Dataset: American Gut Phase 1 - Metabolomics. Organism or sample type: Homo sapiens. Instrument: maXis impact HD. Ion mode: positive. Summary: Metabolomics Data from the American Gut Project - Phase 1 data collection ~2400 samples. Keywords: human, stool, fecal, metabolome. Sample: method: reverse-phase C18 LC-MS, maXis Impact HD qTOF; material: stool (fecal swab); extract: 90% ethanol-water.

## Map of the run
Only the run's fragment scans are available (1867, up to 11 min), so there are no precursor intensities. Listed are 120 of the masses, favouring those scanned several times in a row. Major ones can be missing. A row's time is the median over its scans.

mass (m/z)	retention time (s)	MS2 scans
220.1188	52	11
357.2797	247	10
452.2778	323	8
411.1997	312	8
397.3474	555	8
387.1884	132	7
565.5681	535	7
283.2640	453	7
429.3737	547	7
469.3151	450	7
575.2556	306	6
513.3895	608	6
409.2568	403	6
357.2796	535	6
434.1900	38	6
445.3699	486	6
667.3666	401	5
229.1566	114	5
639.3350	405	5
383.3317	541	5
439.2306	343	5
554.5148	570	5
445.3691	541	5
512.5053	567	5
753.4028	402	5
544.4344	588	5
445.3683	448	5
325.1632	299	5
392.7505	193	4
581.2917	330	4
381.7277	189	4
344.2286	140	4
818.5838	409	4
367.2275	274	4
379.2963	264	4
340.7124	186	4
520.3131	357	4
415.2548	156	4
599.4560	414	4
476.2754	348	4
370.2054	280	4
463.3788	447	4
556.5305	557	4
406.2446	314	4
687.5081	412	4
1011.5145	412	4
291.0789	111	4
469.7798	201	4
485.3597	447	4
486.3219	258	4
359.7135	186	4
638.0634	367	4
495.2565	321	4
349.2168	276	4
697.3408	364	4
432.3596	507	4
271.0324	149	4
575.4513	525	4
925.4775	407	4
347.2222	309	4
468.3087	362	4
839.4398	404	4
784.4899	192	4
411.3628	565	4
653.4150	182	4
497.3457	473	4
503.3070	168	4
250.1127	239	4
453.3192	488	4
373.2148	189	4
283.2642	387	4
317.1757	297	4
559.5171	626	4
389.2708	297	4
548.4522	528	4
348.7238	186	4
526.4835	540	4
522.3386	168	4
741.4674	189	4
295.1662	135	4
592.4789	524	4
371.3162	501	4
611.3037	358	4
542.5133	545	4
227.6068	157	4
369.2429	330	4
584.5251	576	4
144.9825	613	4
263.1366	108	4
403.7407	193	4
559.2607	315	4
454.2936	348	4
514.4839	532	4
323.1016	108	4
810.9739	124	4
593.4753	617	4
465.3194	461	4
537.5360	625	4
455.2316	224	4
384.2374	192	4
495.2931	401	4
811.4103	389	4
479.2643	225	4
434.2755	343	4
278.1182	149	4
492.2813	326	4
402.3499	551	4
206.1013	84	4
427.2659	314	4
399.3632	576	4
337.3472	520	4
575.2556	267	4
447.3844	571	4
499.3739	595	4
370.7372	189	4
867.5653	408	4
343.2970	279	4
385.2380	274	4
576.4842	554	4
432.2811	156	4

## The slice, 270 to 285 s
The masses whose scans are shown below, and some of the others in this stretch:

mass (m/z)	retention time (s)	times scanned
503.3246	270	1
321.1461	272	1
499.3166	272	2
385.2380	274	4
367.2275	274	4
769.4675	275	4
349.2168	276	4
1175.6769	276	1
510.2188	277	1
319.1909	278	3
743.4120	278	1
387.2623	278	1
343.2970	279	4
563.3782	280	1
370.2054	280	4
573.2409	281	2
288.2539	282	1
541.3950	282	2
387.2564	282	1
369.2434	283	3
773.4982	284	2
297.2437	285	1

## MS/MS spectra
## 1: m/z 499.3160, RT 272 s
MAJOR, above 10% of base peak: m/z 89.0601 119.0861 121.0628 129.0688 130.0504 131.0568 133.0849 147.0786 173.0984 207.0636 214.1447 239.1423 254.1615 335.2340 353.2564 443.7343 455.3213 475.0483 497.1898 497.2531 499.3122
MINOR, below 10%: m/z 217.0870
Best ion formula, uncertain: C29H43N2O5+.

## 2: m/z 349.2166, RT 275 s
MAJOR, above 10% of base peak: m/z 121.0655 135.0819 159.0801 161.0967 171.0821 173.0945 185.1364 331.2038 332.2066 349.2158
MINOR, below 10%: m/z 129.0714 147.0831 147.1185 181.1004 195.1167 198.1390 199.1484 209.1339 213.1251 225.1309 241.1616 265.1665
[M+H-H2O]+ of C24H30O3; probably Drospirenone, CC12CCC(=O)C=C1C1CC1C1C2CCC2(C)C1C1CC1C21CCC(=O)O1 or a near isomer.

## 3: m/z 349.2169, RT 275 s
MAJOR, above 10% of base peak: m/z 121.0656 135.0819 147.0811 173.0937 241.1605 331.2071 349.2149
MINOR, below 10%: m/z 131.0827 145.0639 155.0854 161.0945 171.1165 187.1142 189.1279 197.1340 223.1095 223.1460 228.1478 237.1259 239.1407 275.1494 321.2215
Best ion formula, uncertain: C24H29O2+. Possibly formed in the source.

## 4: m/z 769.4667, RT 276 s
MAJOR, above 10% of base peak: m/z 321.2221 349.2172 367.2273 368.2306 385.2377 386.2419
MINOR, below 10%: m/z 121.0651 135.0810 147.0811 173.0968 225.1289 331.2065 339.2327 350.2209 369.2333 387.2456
Best ion formula, uncertain: C48H65O8+.

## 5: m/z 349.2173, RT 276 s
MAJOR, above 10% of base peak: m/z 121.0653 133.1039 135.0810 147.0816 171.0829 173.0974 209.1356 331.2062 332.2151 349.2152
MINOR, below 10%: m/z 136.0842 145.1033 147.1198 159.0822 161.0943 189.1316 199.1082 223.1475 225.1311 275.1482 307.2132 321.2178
Best ion formula, uncertain: C24H29O2+. Possibly formed in the source.

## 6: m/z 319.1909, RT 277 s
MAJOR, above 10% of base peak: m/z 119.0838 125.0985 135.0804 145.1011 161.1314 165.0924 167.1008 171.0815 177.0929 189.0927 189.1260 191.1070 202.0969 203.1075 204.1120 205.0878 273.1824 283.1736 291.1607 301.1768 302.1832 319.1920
Best ion formula, uncertain: C19H27O4+.

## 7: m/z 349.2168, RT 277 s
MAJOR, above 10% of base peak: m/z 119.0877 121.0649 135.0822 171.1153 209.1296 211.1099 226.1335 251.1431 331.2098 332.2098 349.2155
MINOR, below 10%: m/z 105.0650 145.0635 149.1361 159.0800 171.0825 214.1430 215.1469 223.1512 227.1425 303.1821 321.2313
Best ion formula, uncertain: C24H29O2+. Possibly formed in the source.

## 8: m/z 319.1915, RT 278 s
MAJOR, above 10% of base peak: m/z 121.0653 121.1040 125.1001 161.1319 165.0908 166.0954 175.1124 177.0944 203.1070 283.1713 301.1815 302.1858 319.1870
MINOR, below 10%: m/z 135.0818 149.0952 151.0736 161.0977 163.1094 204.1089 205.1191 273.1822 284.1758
Neutral losses: H2O to 301.1815, 2 H2O to 283.1713. Fragments with one fitting formula: 161.1319 C12H17+, 121.0653 C8H9O+.

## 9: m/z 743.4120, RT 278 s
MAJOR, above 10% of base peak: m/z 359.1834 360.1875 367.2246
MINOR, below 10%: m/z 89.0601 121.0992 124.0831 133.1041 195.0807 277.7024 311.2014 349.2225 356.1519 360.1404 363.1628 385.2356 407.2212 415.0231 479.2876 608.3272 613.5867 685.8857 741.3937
Ranked ion formulas (unconfirmed): C43H60NaO9+ 0.10. Fragments with one fitting formula: 89.0601 C4H9O2+.

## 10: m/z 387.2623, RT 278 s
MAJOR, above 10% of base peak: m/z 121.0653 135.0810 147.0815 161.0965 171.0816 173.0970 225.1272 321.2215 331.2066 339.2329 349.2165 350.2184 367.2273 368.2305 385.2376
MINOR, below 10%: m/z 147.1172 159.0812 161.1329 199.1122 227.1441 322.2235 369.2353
Fragments with one fitting formula: 161.1329 C12H17+, 147.1172 C11H15+, 135.0810 C9H11O+, 121.0653 C8H9O+.

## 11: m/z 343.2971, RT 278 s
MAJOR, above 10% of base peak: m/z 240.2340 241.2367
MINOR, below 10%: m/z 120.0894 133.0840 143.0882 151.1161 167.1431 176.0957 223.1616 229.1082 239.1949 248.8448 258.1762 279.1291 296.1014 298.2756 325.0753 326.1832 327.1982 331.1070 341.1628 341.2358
Composition C19H39N2O3+; not identified further. A better scan would help confirm this.

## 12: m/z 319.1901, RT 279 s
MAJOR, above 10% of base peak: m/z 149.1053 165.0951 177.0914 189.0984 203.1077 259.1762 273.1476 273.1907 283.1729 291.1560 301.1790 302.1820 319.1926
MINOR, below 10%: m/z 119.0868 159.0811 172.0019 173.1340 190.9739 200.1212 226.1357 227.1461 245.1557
Neutral losses: H2O to 301.1790, C2H6O to 273.1476.

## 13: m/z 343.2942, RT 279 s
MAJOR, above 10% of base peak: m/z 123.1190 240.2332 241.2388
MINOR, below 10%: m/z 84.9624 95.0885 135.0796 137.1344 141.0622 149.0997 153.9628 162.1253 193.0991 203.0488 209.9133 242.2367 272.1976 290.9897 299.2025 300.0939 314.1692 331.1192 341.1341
Best ion formula, uncertain: C19H39N2O3+.

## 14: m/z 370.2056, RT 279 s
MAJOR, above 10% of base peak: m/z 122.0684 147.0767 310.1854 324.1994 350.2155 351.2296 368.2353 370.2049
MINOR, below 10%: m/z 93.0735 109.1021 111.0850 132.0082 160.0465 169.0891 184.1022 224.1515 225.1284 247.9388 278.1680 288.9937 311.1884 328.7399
Best ion formula, uncertain: C19H32NO4S+. A better scan would help confirm this.

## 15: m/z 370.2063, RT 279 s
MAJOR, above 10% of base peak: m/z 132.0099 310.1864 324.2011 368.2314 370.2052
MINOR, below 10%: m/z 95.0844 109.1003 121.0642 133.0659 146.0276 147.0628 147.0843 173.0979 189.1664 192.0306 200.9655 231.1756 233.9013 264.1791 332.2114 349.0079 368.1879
Best ion formula, uncertain: C19H32NO4S+. A better scan would help confirm this.

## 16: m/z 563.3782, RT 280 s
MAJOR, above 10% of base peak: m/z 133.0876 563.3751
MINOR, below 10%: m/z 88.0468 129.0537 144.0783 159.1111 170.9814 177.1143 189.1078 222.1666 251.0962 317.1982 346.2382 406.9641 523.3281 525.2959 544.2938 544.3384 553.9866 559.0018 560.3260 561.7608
Composition C27H56NaO10+; not identified further. This ion alone may not settle the call.

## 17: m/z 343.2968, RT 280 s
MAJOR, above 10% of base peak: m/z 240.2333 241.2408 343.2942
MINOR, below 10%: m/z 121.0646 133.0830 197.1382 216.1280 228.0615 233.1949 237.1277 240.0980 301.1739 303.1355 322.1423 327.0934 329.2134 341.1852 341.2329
Composition C19H39N2O3+; not identified further. A better scan would help confirm this.

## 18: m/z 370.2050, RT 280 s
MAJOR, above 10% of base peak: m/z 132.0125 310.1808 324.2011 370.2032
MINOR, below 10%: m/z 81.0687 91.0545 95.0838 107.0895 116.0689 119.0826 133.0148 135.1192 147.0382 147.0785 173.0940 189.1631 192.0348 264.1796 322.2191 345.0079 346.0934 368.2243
Best ion formula, uncertain: C19H32NO4S+. A better scan would help confirm this.

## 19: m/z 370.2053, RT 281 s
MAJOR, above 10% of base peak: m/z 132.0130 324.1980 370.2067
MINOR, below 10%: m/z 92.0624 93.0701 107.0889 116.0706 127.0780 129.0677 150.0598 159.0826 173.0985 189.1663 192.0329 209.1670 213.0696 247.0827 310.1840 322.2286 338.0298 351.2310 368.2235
Neutral losses: CH2O2 to 324.1980, C2H4O2 to 310.1840. Fragments with one fitting formula: 116.0706 C5H10NO2+, 93.0701 C7H9+.

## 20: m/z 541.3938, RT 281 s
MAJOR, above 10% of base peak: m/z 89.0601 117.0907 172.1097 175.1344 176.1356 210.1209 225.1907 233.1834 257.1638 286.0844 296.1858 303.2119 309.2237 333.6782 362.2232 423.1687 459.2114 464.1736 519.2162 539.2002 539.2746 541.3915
[M+H]+ of C27H56O10; a weak lead is PPG (9), CC(O)COC(C)COC(C)COC(C)COC(C)COC(C)COC(C)COC(C)COC(C)CO or something close to it.

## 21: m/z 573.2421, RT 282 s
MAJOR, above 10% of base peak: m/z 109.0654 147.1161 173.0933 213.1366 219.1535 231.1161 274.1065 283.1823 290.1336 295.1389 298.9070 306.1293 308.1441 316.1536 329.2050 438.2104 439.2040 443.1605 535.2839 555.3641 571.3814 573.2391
Best ion formula, uncertain: C33H34FN2O6+. A better scan would help confirm this.

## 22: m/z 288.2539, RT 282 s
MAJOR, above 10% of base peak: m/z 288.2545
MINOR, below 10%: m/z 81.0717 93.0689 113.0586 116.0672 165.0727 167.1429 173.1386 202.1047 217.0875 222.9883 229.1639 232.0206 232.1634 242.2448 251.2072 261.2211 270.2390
Best ion formula, uncertain: C16H34NO3+.

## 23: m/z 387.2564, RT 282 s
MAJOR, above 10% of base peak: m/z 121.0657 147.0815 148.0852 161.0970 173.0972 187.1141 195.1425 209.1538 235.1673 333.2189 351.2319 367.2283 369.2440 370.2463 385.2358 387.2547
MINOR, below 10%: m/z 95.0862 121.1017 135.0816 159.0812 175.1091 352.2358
Neutral losses: H2O to 369.2440. Fragments with one fitting formula: 121.1017 C9H13+, 95.0862 C7H11+.

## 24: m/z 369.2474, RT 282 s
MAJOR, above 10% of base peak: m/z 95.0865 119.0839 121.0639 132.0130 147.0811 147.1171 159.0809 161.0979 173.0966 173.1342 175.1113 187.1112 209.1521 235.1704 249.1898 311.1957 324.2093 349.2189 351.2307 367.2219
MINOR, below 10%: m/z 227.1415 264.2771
Fragments with one fitting formula: 147.1171 C11H15+.

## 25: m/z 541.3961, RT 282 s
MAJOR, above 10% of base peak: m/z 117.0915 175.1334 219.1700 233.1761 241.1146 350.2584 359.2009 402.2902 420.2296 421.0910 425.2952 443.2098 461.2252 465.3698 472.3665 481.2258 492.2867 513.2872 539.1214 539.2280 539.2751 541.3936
Composition C27H57O10+; not identified further. A better scan would help confirm this. Much of the strong signal is not assigned to this ion.

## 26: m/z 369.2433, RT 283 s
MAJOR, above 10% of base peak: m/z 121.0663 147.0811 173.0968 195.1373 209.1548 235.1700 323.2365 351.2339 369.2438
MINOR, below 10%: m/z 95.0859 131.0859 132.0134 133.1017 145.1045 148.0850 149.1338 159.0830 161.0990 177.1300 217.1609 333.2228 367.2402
Composition C24H33O3+; not identified further. A better scan would help confirm this.

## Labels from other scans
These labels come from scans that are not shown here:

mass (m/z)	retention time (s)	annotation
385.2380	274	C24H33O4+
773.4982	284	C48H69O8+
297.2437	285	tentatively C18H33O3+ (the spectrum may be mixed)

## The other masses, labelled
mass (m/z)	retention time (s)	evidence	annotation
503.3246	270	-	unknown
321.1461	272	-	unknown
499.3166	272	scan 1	tentatively C29H43N2O5+
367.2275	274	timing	probably [M+H]+ of the molecule that gives 349.2168 (likely Drospirenone or an isomer)
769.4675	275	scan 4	tentatively C48H65O8+
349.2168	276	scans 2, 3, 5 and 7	likely Drospirenone or an isomer, C24H30O3 [M+H-H2O]+
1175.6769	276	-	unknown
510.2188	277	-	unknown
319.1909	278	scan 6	tentatively C19H27O4+
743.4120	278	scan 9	unknown
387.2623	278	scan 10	unknown
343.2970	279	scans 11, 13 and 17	probably C19H39N2O3+
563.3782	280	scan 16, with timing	probably [M+Na]+ of the molecule that gives 541.3950 (tentatively PPG (9) or an isomer), usually a lab contaminant
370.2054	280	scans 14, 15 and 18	tentatively C19H32NO4S+
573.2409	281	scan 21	tentatively C33H34FN2O6+
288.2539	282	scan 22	tentatively C16H34NO3+
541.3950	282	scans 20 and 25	tentatively PPG (9) or an isomer, C27H56O10 [M+H]+, usually a lab contaminant
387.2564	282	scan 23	unknown
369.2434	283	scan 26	probably C24H33O3+

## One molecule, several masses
- At 276 s, 2 masses probably come from one molecule, likely Drospirenone or an isomer (C24H30O3): 349.2168 [M+H-H2O]+ and 367.2275 [M+H]+.
- At 282 s, 2 masses probably come from one molecule, tentatively PPG (9) or an isomer (C27H56O10), usually a lab contaminant: 541.3950 [M+H]+ and 563.3782 [M+Na]+.